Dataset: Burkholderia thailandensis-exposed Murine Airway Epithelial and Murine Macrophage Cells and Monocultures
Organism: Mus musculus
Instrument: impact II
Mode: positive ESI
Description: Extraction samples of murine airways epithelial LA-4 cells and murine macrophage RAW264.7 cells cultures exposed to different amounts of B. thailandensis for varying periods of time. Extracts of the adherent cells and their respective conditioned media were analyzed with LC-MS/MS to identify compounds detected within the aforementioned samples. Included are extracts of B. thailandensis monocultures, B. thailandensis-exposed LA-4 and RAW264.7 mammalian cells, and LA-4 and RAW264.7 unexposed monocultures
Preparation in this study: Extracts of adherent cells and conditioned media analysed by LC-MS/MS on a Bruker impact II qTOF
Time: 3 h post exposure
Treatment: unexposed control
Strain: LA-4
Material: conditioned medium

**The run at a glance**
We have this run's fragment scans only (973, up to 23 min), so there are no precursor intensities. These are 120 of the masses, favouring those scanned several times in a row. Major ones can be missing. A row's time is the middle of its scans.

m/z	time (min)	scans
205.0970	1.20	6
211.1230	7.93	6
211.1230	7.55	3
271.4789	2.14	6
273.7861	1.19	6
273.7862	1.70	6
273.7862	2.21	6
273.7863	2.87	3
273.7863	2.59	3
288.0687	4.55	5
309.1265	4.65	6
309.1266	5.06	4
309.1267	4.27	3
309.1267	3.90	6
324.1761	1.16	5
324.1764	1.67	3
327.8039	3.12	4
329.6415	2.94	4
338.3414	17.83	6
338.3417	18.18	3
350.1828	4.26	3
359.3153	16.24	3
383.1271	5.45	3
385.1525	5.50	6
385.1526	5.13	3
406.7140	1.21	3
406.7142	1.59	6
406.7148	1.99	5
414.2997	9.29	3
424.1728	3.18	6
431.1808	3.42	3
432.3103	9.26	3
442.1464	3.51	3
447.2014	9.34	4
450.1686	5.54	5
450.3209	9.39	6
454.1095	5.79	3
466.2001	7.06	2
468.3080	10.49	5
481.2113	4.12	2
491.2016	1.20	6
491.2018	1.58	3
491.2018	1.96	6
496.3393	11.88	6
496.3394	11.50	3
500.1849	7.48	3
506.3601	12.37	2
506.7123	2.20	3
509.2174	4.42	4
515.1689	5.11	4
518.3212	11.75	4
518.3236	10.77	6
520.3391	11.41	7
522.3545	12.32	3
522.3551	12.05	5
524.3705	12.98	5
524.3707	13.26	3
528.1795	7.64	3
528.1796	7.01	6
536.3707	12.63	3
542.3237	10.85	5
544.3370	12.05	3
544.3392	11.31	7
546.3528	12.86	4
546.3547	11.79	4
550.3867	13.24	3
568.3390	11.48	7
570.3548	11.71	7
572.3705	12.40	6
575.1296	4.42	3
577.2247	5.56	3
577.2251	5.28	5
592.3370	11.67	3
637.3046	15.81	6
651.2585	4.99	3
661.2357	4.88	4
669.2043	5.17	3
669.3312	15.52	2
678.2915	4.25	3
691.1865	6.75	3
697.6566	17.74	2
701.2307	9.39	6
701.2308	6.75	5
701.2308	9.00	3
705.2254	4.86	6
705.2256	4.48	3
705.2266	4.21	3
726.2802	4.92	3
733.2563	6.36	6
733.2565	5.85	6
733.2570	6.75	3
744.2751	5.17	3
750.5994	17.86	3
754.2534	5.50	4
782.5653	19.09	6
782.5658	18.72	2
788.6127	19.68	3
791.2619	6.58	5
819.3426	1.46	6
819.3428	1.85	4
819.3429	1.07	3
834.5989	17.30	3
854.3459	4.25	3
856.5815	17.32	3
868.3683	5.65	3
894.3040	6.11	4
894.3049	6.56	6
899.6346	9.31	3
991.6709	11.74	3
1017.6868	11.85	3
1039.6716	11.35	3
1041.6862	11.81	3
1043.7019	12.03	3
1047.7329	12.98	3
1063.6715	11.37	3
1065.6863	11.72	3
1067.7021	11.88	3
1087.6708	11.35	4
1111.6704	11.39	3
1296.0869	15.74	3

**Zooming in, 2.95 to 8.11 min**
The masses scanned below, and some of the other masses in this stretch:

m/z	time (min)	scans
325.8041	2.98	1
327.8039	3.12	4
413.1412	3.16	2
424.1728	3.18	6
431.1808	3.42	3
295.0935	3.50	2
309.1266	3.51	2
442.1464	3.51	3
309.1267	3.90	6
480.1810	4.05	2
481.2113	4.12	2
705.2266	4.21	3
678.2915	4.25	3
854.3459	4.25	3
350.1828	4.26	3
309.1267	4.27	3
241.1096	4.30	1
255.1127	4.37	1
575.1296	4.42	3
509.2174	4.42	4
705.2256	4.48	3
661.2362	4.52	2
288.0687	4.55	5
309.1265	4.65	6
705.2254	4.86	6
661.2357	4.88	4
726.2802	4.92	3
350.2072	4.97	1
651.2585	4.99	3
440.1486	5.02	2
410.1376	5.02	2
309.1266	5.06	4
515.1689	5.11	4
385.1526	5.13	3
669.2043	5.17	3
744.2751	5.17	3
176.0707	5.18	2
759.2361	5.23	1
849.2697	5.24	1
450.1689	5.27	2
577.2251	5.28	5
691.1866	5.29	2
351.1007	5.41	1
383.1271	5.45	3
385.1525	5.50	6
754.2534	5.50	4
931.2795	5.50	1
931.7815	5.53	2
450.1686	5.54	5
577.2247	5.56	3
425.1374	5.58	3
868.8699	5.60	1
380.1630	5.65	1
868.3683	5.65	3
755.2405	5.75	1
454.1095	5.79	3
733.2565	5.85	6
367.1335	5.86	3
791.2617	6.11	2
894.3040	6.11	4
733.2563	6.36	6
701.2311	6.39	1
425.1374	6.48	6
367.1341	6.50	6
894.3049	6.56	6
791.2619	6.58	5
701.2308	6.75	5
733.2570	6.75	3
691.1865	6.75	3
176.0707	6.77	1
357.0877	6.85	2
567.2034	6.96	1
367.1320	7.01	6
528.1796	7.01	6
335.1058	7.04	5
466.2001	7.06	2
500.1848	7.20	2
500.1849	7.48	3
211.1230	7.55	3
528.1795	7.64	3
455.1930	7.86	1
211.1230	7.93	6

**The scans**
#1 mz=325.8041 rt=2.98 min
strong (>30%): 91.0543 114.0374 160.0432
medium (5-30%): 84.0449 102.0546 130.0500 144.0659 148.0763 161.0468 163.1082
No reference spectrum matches. No confident formula. Low-mass fragments fit 102.0546 C4H8NO2+, 91.0543 C7H7+, 84.0449 C4H6NO+.

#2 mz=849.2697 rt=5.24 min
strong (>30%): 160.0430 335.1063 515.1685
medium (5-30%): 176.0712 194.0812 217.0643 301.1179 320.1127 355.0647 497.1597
Ion formula probably C38H49N4O14S2+. This ion alone may not settle the call. Confidence 0.62.
Assigned peaks: 194.0812 C10H12NO3+ | 176.0712 C10H10NO2+ | 160.0430 C6H10NO2S+

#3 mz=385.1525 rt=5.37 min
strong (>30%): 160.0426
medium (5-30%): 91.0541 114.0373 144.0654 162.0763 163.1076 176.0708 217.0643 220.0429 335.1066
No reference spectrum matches. No confident formula. Low-mass fragments fit 163.1076 C6H15N2O3+, 162.0763 C6H12NO4+, 144.0654 C6H10NO3+, 91.0541 C7H7+.

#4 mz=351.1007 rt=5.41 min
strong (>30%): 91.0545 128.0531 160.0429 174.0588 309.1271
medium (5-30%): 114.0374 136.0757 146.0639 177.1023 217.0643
Ion formula C16H19N2O5S+; adduct and structure open. Confidence 0.98.
Assigned peaks: 217.0643 C8H13N2O3S+ loss of C8H6O2 | 177.1023 C10H13N2O+ loss of C6H6O4S | 174.0588 C7H12NO2S+ loss of C9H7NO3 | 160.0429 C6H10NO2S+ loss of C10H9NO3 | 146.0639 C6H12NOS+ | 136.0757 C8H10NO+ | 128.0531 C6H10NS+ | 114.0374 C5H8NS+ | 91.0545 C7H7+

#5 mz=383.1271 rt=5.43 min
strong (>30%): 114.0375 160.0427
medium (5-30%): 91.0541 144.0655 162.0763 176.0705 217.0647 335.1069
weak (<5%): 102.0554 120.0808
C17H23N2O6S+; most likely C17H22N2O6S as [M+H]+. No structure assigned. Confidence 0.76.
Structure candidates for C17H22N2O6S [M+H]+, most likely first: CC1(C)SC(C(NC(=O)Cc2ccccc2)C(=O)OCO)NC1C(=O)O (in silico) 0.16 | other 0.84
Assigned peaks: 335.1069 C16H19N2O4S+ loss of CH4O2 | 176.0705 C10H10NO2+ | 162.0763 C6H12NO4+ | 160.0427 C6H10NO2S+ | 144.0655 C6H10NO3+ | 120.0808 C8H10N+ | 114.0375 C5H8NS+ | 102.0554 C4H8NO2+ | 91.0541 C7H7+

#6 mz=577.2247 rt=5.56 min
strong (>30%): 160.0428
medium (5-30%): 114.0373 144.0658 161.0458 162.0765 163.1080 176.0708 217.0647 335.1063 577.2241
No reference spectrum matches. No confident formula. Low-mass fragments fit 163.1080 C6H15N2O3+, 162.0765 C6H12NO4+, 144.0658 C6H10NO3+.

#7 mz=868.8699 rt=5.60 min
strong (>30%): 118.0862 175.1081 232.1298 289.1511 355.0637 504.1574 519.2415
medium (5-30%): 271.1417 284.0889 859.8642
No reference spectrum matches. No confident formula. Low-mass fragments fit 118.0862 C5H12NO2+.

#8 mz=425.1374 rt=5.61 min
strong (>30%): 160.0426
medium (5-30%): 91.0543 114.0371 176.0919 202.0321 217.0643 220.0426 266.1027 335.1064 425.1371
Tentatively Furbucillin, CC(C)CC(OC(=O)c1ccco1)C(=O)NC1C(=O)N2C1SC(C)(C)C2C(=O)O or a related isomer (C19H24N2O7S, [M+H]+). A better scan would help confirm this. Confidence 0.64.
Assigned peaks: 425.1371 precursor | 335.1064 C16H19N2O4S+ loss of C3H6O3 | 266.1027 C13H16NO5+ loss of C6H9NO2S | 220.0426 C11H10NO2S+ | 202.0321 C11H8NOS+ | 176.0919 C7H14NO4+ | 160.0426 C6H10NO2S+ | 114.0371 C5H8NS+ | 91.0543 C7H7+

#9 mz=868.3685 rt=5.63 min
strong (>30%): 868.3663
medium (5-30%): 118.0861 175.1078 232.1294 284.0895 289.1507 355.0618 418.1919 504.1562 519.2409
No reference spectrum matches. No confident formula. Low-mass fragments fit 118.0861 C5H12NO2+.

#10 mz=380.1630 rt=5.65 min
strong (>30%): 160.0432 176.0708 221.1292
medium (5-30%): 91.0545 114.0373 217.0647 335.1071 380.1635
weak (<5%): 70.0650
C18H26N3O4S+; most likely C18H25N3O4S as [M+H]+. No structure assigned. Confidence 0.79.
Structure candidates for C18H25N3O4S [M+H]+, most likely first: CCNC(=O)C(NC(=O)Cc1ccccc1)C1NC(C(=O)O)C(C)(C)S1 (in silico) 0.13 | other 0.87
Assigned peaks: 380.1635 precursor | 335.1071 C16H19N2O4S+ loss of C2H7N | 221.1292 C12H17N2O2+ loss of C6H9NO2S | 176.0708 C10H10NO2+ | 160.0432 C6H10NO2S+ | 114.0373 C5H8NS+ | 91.0545 C7H7+ | 70.0650 C4H8N+

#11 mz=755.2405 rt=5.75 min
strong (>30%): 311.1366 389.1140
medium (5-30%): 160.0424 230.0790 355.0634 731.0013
Ion formula probably C34H44N4NaO10S2+. This ion alone may not settle the call. Confidence 0.65.
Assigned peaks: 160.0424 C6H10NO2S+

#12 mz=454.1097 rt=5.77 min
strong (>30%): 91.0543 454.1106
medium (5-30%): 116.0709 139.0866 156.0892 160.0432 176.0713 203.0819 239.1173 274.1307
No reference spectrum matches. No confident formula. Low-mass fragments fit 139.0866 C7H11N2O+, 116.0709 C5H10NO2+, 91.0543 C7H7+.

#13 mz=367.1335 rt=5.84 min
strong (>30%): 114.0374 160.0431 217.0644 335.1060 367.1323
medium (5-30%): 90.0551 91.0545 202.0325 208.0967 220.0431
Ion formula probably C17H23N2O5S+. Confidence 0.64.
Assigned peaks: 367.1323 precursor | 335.1060 C16H19N2O4S+ loss of CH4O | 220.0431 C11H10NO2S+ loss of C6H13NO3 | 208.0967 C11H14NO3+ loss of C6H9NO2S | 202.0325 C11H8NOS+ loss of C6H15NO4 | 160.0431 C6H10NO2S+ | 114.0374 C5H8NS+ | 91.0545 C7H7+ | 90.0551 C3H8NO2+

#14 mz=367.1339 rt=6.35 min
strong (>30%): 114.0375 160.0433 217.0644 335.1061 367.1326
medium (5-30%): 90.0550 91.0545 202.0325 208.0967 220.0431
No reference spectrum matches. No confident formula. Low-mass fragments fit 91.0545 C7H7+, 90.0550 C3H8NO2+.

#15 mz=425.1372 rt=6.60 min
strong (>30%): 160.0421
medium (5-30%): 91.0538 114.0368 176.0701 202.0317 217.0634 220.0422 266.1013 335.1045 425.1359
Tentatively Furbucillin, CC(C)CC(OC(=O)c1ccco1)C(=O)NC1C(=O)N2C1SC(C)(C)C2C(=O)O or a related isomer (C19H24N2O7S, [M+H]+). A better scan would help confirm this. Confidence 0.64.
Assigned peaks: 425.1359 precursor | 335.1045 C13H21NO7S+• | 220.0422 C11H10NO2S+ | 217.0634 C8H13N2O3S+ | 202.0317 C11H8NOS+ | 176.0701 C10H10NO2+ | 160.0421 C6H10NO2S+ | 114.0368 C5H8NS+ | 91.0538 C7H7+

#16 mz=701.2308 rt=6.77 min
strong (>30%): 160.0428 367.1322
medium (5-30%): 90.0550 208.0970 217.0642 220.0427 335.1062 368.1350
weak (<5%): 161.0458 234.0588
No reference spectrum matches. Tentative formulas, best first: C33H41N4O9S2+ 0.11. Low-mass fragments fit 90.0550 C3H8NO2+.

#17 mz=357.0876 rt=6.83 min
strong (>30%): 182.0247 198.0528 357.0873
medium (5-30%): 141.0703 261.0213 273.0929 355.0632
Likely Penicillin G, CC1(C)SC2C(NC(=O)Cc3ccccc3)C(=O)N2C1C(=O)O or a close isomer (C16H18N2O4S, [M+Na]+). Confidence 0.86. Likely class: Peptidomimetics.
Assigned peaks: 357.0873 precursor | 273.0929 C14H18NaO2S+ loss of C2N2O2 | 261.0213 C13H9O4S+ loss of C3H9N2Na | 198.0528 C10H9NNaO2+ loss of C6H9NO2S

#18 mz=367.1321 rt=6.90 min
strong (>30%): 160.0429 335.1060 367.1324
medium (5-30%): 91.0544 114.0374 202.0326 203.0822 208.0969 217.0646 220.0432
Likely COC(=O)C(NC(=O)Cc1ccccc1)C1NC(C(=O)O)C(C)(C)S1 (C17H22N2O5S, [M+H]+). Confidence 0.70.
Structure candidates for C17H22N2O5S [M+H]+, most likely first: COC(=O)C(NC(=O)Cc1ccccc1)C1NC(C(=O)O)C(C)(C)S1 0.70 | other 0.30
Assigned peaks: 367.1324 precursor | 335.1060 C16H19N2O4S+ loss of CH4O | 220.0432 C11H10NO2S+ loss of C6H13NO3 | 208.0969 C11H14NO3+ (piece *C(NC(=O)Cc1ccccc1)C(=O)OC) | 203.0822 C11H11N2O2+ loss of C6H12O3S | 202.0326 C11H8NOS+ loss of C6H15NO4 | 160.0429 C6H10NO2S+ (piece *C1NC(C(=O)O)C(C)(C)S1) | 114.0374 C5H8NS+ | 91.0544 C7H7+ benzyl/tropylium

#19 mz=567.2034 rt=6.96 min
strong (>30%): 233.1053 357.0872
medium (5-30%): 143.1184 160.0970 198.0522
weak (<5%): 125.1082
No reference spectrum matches. No confident formula. Low-mass fragments fit 160.0970 C7H14NO3+, 143.1184 C7H15N2O+.

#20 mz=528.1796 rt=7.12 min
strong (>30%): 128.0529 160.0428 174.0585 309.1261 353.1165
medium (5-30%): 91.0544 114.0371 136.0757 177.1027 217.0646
C26H30N3O7S+; most likely C26H29N3O7S as [M+H]+. No structure assigned. Confidence 0.95.
Structure candidates for C26H29N3O7S [M+H]+, most likely first: CC1(C)SC(C(NC(=O)Cc2ccccc2)C(=O)O)N(C(=O)CNC(=O)Cc2ccccc2)C1C(=O)O 0.19 | other 0.81
Assigned peaks: 309.1261 C15H21N2O3S+ | 177.1027 C10H13N2O+ | 174.0585 C7H12NO2S+ | 160.0428 C6H10NO2S+ | 136.0757 C8H10NO+ | 128.0529 C6H10NS+ | 114.0371 C5H8NS+ | 91.0544 C7H7+

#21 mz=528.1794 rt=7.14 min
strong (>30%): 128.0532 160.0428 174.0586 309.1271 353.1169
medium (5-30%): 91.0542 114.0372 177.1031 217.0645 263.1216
C26H30N3O7S+; most likely C26H29N3O7S as [M+H]+. No structure assigned. Confidence 0.95. Likely class: Peptidomimetics.
Structure candidates for C26H29N3O7S [M+H]+, most likely first: CC1(C)SC(C(NC(=O)Cc2ccccc2)C(=O)O)N(C(=O)CNC(=O)Cc2ccccc2)C1C(=O)O 0.19 | other 0.81
Assigned peaks: 263.1216 C14H19N2OS+ | 177.1031 C10H13N2O+ | 174.0586 C7H12NO2S+ | 160.0428 C6H10NO2S+ | 128.0532 C6H10NS+ | 114.0372 C5H8NS+ | 91.0542 C7H7+

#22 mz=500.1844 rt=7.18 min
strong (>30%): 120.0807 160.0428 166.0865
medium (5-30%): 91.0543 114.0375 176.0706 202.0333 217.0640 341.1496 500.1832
C25H30N3O6S+; most likely C25H29N3O6S as [M+H]+. No structure assigned. Confidence 0.98.
Structure candidates for C25H29N3O6S [M+H]+, most likely first: CC1(C)SC(C(NC(=O)Cc2ccccc2)C(=O)NC(Cc2ccccc2)C(=O)O)NC1C(=O)O (in silico) 0.23 | other 0.77
Assigned peaks: 500.1832 precursor | 341.1496 C19H21N2O4+ loss of C6H9NO2S | 176.0706 C10H10NO2+ | 166.0865 C9H12NO2+ | 160.0428 C6H10NO2S+ | 120.0807 C8H10N+ | 114.0375 C5H8NS+ | 91.0543 C7H7+

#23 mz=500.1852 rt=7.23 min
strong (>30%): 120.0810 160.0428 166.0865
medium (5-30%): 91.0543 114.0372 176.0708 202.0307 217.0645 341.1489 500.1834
C25H30N3O6S+; most likely C25H29N3O6S as [M+H]+. No structure assigned. Confidence 0.98. Likely class: Carboxylic acids and derivatives.
Structure candidates for C25H29N3O6S [M+H]+, most likely first: CC1(C)SC(C(NC(=O)Cc2ccccc2)C(=O)NC(Cc2ccccc2)C(=O)O)NC1C(=O)O (in silico) 0.23 | other 0.77
Assigned peaks: 500.1834 precursor | 341.1489 C19H21N2O4+ loss of C6H9NO2S | 176.0708 C10H10NO2+ | 166.0865 C9H12NO2+ | 160.0428 C6H10NO2S+ | 120.0810 C8H10N+ | 114.0372 C5H8NS+ | 91.0543 C7H7+

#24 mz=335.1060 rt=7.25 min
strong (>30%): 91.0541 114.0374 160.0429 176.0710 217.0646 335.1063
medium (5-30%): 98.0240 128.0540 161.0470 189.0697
[M+H]+ of Penicillin G (C16H18N2O4S); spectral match. CC1(C)SC2C(NC(=O)Cc3ccccc3)C(=O)N2C1C(=O)O.
Assigned peaks: 335.1063 precursor | 217.0646 C8H13N2O3S+ (piece *NC1C(=O)N2C1SC(C)(C)C2C(=O)O) | 176.0710 C10H10NO2+ loss of C6H9NO2S | 160.0429 C6H10NO2S+ loss of C10H9NO2 | 114.0374 C5H8NS+ | 98.0240 C4H4NO2+ | 91.0541 C7H7+ benzyl/tropylium

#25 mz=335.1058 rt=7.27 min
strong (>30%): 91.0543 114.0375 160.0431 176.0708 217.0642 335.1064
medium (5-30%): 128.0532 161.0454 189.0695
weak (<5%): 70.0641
Penicillin G, C16H18N2O4S, [M+H]+, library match (level 2). SMILES CC1(C)SC2C(NC(=O)Cc3ccccc3)C(=O)N2C1C(=O)O.
Assigned peaks: 335.1064 precursor | 217.0642 C8H13N2O3S+ (piece *NC1C(=O)N2C1SC(C)(C)C2C(=O)O) | 176.0708 C10H10NO2+ loss of C6H9NO2S | 160.0431 C6H10NO2S+ loss of C10H9NO2 | 128.0532 C6H10NS+ | 114.0375 C5H8NS+ | 91.0543 C7H7+ benzyl/tropylium

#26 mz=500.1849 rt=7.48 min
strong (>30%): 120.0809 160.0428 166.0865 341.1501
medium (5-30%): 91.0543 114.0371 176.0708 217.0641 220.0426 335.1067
C25H30N3O6S+; most likely C25H29N3O6S as [M+H]+. No structure assigned. Confidence 0.98. Likely class: Carboxylic acids and derivatives.
Structure candidates for C25H29N3O6S [M+H]+, most likely first: CC1(C)SC(C(NC(=O)Cc2ccccc2)C(=O)NC(Cc2ccccc2)C(=O)O)NC1C(=O)O (in silico) 0.23 | other 0.77
Assigned peaks: 341.1501 C19H21N2O4+ loss of C6H9NO2S | 220.0426 C11H10NO2S+ | 176.0708 C10H10NO2+ | 166.0865 C9H12NO2+ | 160.0428 C6H10NO2S+ | 120.0809 C8H10N+ | 114.0371 C5H8NS+ | 91.0543 C7H7+

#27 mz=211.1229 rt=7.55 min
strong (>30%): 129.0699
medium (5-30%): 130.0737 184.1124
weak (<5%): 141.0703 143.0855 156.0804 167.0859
Ion formula probably C14H15N2+. Confidence 0.65.
Structure candidates for C14H14N2 [M+H]+, most likely first: CC(C#N)C1CCC(C#N)c2ccccc21 0.36 | other 0.64
Assigned peaks: 184.1124 C13H14N+ loss of HCN | 129.0699 C10H9+ loss of C4H6N2

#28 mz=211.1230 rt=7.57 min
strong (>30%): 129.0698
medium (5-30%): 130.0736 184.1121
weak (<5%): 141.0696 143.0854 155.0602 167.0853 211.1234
Ion formula probably C14H15N2+. Confidence 0.65.
Structure candidates for C14H14N2 [M+H]+, most likely first: CC(C#N)C1CCC(C#N)c2ccccc21 0.36 | other 0.64
Assigned peaks: 211.1234 precursor | 184.1121 C13H14N+ loss of HCN | 129.0698 C10H9+ loss of C4H6N2

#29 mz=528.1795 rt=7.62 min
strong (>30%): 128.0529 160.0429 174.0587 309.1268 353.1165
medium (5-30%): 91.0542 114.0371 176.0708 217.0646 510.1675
C26H30N3O7S+; most likely C26H29N3O7S as [M+H]+. No structure assigned. Confidence 0.94.
Structure candidates for C26H29N3O7S [M+H]+, most likely first: CC1(C)SC(C(NC(=O)Cc2ccccc2)C(=O)O)N(C(=O)CNC(=O)Cc2ccccc2)C1C(=O)O 0.19 | other 0.81
Assigned peaks: 176.0708 C10H10NO2+ | 174.0587 C7H12NO2S+ | 160.0429 C6H10NO2S+ | 128.0529 C6H10NS+ | 114.0371 C5H8NS+ | 91.0542 C7H7+

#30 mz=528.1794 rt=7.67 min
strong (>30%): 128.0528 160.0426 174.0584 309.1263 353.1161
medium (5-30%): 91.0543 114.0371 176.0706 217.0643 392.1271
C26H30N3O7S+; most likely C26H29N3O7S as [M+H]+. No structure assigned. Confidence 0.94.
Structure candidates for C26H29N3O7S [M+H]+, most likely first: CC1(C)SC(C(NC(=O)Cc2ccccc2)C(=O)O)N(C(=O)CNC(=O)Cc2ccccc2)C1C(=O)O 0.19 | other 0.81
Assigned peaks: 392.1271 C18H22N3O5S+ loss of C8H8O2 | 353.1161 C16H21N2O5S+ loss of C10H9NO2 | 309.1263 C15H21N2O3S+ | 176.0706 C10H10NO2+ | 174.0584 C7H12NO2S+ | 160.0426 C6H10NO2S+ | 128.0528 C6H10NS+ | 114.0371 C5H8NS+ | 91.0543 C7H7+

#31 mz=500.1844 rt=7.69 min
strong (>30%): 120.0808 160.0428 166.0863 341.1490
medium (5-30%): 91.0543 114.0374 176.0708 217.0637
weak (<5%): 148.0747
C25H30N3O6S+; most likely C25H29N3O6S as [M+H]+. No structure assigned. Confidence 0.98.
Structure candidates for C25H29N3O6S [M+H]+, most likely first: CC1(C)SC(C(NC(=O)Cc2ccccc2)C(=O)NC(Cc2ccccc2)C(=O)O)NC1C(=O)O (in silico) 0.23 | other 0.77
Assigned peaks: 341.1490 C19H21N2O4+ loss of C6H9NO2S | 176.0708 C10H10NO2+ | 166.0863 C9H12NO2+ | 160.0428 C6H10NO2S+ | 120.0808 C8H10N+ | 114.0374 C5H8NS+ | 91.0543 C7H7+

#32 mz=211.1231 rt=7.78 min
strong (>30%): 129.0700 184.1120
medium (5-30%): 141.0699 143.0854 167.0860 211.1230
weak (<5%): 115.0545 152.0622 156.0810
C14H15N2+; most likely C14H14N2 as [M+H]+. No structure assigned. Confidence 0.79.
Structure candidates for C14H14N2 [M+H]+, most likely first: CC(C#N)C1CCC(C#N)c2ccccc21 0.41 | spiro[indene-1,4'-piperidine]-2'-carbonitrile, N#CC1CC2(C=Cc3ccccc32)CCN1 0.07 | N#CCCC1CCC(C#N)c2ccccc21 0.06 | other 0.46
Assigned peaks: 211.1230 precursor | 184.1120 C13H14N+ loss of HCN | 167.0860 C13H11+ loss of CH4N2 | 156.0810 C11H10N+ loss of C3H5N | 143.0854 C11H11+ loss of C3H4N2 | 141.0699 C11H9+ loss of C3H6N2 | 129.0700 C10H9+ loss of C4H6N2

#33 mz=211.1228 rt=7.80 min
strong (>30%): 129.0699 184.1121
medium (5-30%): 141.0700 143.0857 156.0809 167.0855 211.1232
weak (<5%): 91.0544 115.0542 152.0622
C14H15N2+; most likely C14H14N2 as [M+H]+. No structure assigned. Confidence 0.79.
Structure candidates for C14H14N2 [M+H]+, most likely first: CC(C#N)C1CCC(C#N)c2ccccc21 0.41 | spiro[indene-1,4'-piperidine]-2'-carbonitrile, N#CC1CC2(C=Cc3ccccc32)CCN1 0.07 | N#CCCC1CCC(C#N)c2ccccc21 0.06 | other 0.46
Assigned peaks: 211.1232 precursor | 184.1121 C13H14N+ loss of HCN | 167.0855 C13H11+ loss of CH4N2 | 156.0809 C11H10N+ loss of C3H5N | 143.0857 C11H11+ loss of C3H4N2 | 141.0700 C11H9+ loss of C3H6N2 | 129.0699 C10H9+ loss of C4H6N2 | 115.0542 C9H7+ loss of C5H8N2

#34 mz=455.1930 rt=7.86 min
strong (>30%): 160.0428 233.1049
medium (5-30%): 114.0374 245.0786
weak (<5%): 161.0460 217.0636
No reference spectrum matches. Tentative formulas, best first: C18H32N4NaO6S+ 0.20.

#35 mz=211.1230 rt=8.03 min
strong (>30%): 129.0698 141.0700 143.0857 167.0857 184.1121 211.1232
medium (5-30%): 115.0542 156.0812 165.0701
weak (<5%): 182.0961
C14H15N2+; most likely C14H14N2 as [M+H]+. No structure assigned. Confidence 0.79.
Structure candidates for C14H14N2 [M+H]+, most likely first: CC(C#N)C1CCC(C#N)c2ccccc21 0.41 | spiro[indene-1,4'-piperidine]-2'-carbonitrile, N#CC1CC2(C=Cc3ccccc32)CCN1 0.07 | N#CCCC1CCC(C#N)c2ccccc21 0.06 | other 0.46
Assigned peaks: 211.1232 precursor | 184.1121 C13H14N+ loss of HCN | 167.0857 C13H11+ loss of CH4N2 | 165.0701 C13H9+ loss of CH6N2 | 156.0812 C11H10N+ loss of C3H5N | 143.0857 C11H11+ loss of C3H4N2 | 141.0700 C11H9+ loss of C3H6N2 | 129.0698 C10H9+ loss of C4H6N2 | 115.0542 C9H7+ loss of C5H8N2

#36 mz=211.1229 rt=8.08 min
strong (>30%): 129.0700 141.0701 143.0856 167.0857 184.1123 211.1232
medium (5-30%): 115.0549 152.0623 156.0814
C14H15N2+; most likely C14H14N2 as [M+H]+. No structure assigned. Confidence 0.79.
Structure candidates for C14H14N2 [M+H]+, most likely first: CC(C#N)C1CCC(C#N)c2ccccc21 0.41 | spiro[indene-1,4'-piperidine]-2'-carbonitrile, N#CC1CC2(C=Cc3ccccc32)CCN1 0.07 | N#CCCC1CCC(C#N)c2ccccc21 0.06 | other 0.46
Assigned peaks: 211.1232 precursor | 184.1123 C13H14N+ loss of HCN | 167.0857 C13H11+ loss of CH4N2 | 156.0814 C11H10N+ loss of C3H5N | 143.0856 C11H11+ loss of C3H4N2 | 141.0701 C11H9+ loss of C3H6N2 | 129.0700 C10H9+ loss of C4H6N2 | 115.0549 C9H7+ loss of C5H8N2

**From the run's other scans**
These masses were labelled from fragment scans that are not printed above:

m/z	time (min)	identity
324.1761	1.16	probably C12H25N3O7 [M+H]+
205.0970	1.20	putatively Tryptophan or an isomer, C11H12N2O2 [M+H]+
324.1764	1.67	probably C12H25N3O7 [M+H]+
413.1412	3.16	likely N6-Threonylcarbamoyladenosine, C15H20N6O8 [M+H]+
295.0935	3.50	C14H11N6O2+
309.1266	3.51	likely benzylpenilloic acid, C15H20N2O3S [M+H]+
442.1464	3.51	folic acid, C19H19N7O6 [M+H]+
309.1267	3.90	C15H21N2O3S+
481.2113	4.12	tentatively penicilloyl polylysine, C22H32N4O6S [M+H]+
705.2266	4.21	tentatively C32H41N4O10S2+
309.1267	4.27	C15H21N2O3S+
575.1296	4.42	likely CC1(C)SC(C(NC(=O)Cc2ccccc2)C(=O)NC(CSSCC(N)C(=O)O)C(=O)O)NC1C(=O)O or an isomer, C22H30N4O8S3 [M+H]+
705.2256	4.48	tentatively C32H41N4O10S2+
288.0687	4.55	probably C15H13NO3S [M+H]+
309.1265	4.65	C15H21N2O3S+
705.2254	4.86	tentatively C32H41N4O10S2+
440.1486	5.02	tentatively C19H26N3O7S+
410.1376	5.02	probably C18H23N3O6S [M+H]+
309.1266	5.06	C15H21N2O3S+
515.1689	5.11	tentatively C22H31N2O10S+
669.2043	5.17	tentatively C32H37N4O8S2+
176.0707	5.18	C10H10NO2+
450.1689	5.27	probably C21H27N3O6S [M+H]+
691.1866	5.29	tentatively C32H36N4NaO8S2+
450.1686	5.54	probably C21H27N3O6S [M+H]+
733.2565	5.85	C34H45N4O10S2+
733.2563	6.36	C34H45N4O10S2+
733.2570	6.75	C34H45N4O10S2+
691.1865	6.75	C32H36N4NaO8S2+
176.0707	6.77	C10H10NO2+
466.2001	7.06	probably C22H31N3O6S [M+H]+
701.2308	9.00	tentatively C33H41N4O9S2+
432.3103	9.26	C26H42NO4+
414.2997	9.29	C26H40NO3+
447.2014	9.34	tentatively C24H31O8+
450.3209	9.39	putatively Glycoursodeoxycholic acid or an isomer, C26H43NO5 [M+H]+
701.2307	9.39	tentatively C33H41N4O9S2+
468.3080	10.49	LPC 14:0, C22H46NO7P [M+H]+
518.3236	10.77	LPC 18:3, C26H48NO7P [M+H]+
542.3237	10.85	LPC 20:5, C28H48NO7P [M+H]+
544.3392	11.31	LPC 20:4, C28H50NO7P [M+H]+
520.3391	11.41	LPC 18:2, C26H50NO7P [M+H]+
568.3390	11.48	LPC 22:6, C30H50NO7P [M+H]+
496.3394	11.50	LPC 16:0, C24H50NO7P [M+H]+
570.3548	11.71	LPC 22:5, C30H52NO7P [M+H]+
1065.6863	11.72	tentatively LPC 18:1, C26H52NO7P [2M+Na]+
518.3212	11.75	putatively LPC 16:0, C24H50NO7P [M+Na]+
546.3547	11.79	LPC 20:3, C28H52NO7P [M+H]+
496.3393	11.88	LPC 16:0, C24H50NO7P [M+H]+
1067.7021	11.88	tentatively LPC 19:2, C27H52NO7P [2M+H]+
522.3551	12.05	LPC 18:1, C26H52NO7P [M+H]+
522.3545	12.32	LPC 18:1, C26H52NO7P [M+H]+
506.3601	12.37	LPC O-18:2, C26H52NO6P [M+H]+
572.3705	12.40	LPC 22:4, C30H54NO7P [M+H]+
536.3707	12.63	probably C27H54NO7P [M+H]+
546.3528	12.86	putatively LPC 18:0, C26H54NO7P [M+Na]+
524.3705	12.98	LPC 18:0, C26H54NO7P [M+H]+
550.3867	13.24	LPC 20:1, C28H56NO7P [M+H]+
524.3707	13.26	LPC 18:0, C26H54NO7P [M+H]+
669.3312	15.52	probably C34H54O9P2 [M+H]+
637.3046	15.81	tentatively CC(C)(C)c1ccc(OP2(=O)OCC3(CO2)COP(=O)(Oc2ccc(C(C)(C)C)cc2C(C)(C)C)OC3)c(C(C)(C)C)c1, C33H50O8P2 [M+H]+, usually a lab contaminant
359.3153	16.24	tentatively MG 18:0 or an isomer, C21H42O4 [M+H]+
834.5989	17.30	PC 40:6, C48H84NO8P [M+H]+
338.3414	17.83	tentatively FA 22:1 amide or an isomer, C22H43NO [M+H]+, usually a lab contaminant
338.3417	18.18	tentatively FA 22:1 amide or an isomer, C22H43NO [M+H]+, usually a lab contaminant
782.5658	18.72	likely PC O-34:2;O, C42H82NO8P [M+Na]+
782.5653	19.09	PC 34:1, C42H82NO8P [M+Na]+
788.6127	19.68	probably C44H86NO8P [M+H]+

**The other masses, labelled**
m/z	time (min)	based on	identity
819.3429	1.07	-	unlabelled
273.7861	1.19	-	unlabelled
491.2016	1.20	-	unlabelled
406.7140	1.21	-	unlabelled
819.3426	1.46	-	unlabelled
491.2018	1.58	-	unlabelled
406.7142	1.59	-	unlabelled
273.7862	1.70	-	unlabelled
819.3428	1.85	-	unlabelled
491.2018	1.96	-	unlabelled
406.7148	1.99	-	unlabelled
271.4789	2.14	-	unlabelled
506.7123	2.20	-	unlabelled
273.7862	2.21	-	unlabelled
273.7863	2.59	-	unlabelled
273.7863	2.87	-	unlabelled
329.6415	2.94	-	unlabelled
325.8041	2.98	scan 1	unlabelled
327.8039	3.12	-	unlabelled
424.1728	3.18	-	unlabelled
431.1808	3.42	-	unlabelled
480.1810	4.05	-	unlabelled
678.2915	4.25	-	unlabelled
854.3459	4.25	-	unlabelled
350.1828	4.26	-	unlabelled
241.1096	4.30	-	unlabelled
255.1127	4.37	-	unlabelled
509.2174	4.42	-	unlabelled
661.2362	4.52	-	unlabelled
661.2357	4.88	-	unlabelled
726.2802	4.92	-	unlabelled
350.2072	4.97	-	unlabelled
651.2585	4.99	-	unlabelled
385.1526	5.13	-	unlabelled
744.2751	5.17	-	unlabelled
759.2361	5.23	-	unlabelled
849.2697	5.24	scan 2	tentatively C38H49N4O14S2+
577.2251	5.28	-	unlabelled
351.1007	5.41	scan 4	C16H19N2O5S+
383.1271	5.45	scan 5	probably C17H22N2O6S [M+H]+
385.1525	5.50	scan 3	unlabelled
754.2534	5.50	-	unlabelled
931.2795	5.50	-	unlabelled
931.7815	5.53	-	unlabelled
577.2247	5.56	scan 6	unlabelled
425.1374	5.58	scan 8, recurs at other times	tentatively Furbucillin or an isomer, C19H24N2O7S [M+H]+ (perhaps background, or a peak's tail)
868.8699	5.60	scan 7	unlabelled
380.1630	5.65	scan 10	probably C18H25N3O4S [M+H]+
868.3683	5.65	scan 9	unlabelled
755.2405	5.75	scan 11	tentatively C34H44N4NaO10S2+
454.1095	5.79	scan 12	unlabelled
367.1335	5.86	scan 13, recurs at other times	tentatively C17H23N2O5S+ (perhaps background, or a peak's tail)
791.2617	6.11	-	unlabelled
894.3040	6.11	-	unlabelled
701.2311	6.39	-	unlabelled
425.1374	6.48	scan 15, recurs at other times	tentatively Furbucillin or an isomer, C19H24N2O7S [M+H]+ (perhaps background, or a peak's tail)
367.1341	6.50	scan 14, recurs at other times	unlabelled (perhaps background, or a peak's tail)
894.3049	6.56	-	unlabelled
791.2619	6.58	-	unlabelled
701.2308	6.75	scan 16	unlabelled
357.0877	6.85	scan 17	likely Penicillin G or an isomer, C16H18N2O4S [M+Na]+
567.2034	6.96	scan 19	unlabelled
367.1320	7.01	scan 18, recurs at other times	likely COC(=O)C(NC(=O)Cc1ccccc1)C1NC(C(=O)O)C(C)(C)S1, C17H22N2O5S [M+H]+ (perhaps background, or a peak's tail)
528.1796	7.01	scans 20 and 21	probably C26H29N3O7S [M+H]+
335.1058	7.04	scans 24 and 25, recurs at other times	putatively Penicillin G, C16H18N2O4S [M+H]+ (perhaps background, or a peak's tail)
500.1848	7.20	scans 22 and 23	probably C25H29N3O6S [M+H]+
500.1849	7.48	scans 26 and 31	probably C25H29N3O6S [M+H]+
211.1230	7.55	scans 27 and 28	tentatively C14H15N2+
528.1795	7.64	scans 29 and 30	probably C26H29N3O7S [M+H]+
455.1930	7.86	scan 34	unlabelled
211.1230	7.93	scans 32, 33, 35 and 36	probably C14H14N2 [M+H]+
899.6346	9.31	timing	probably [2M+H]+ of the molecule that gives 450.3209 (putatively Glycoursodeoxycholic acid or an isomer)
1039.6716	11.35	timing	probably [2M+H]+ of the molecule that gives 520.3391 (LPC 18:2)
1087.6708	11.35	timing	probably [2M+H]+ of the molecule that gives 544.3392 (LPC 20:4)
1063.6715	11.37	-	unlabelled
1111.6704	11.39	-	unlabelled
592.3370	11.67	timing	probably [M+Na]+ of the molecule that gives 570.3548 (LPC 22:5)
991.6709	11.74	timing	probably [2M+H]+ of the molecule that gives 518.3212 (putatively LPC 16:0)
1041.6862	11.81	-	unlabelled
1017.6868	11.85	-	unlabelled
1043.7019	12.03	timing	probably [2M+H]+ of the molecule that gives 522.3551 (LPC 18:1)
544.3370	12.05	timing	probably [M+Na]+ of the molecule that gives 522.3551 (LPC 18:1)
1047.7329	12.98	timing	probably [2M+H]+ of the molecule that gives 524.3705 (LPC 18:0)
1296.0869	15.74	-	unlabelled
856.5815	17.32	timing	probably [M+Na]+ of the molecule that gives 834.5989 (PC 40:6)
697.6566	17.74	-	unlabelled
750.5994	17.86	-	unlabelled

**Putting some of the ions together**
- At 9.39 min, 2 masses probably come from one molecule, putatively Glycoursodeoxycholic acid or an isomer (C26H43NO5): 450.3209 [M+H]+ and 899.6346 [2M+H]+.
- At 11.31 min, 2 masses probably come from one molecule, LPC 20:4 (C28H50NO7P): 544.3392 [M+H]+ and 1087.6708 [2M+H]+.
- At 11.41 min, 2 masses probably come from one molecule, LPC 18:2 (C26H50NO7P): 520.3391 [M+H]+ and 1039.6716 [2M+H]+.
- At 11.71 min, 2 masses probably come from one molecule, LPC 22:5 (C30H52NO7P): 570.3548 [M+H]+ and 592.3370 [M+Na]+.
- At 11.75 min, 2 masses probably come from one molecule, putatively LPC 16:0 (C24H50NO7P): 518.3212 [M+Na]+ and 991.6709 [2M+H]+.
- At 12.05 min, 3 masses probably come from one molecule, LPC 18:1 (C26H52NO7P): 522.3551 [M+H]+, 544.3370 [M+Na]+ and 1043.7019 [2M+H]+.
- At 12.98 min, 2 masses probably come from one molecule, LPC 18:0 (C26H54NO7P): 524.3705 [M+H]+ and 1047.7329 [2M+H]+.
- At 17.30 min, 2 masses probably come from one molecule, PC 40:6 (C48H84NO8P): 834.5989 [M+H]+ and 856.5815 [M+Na]+.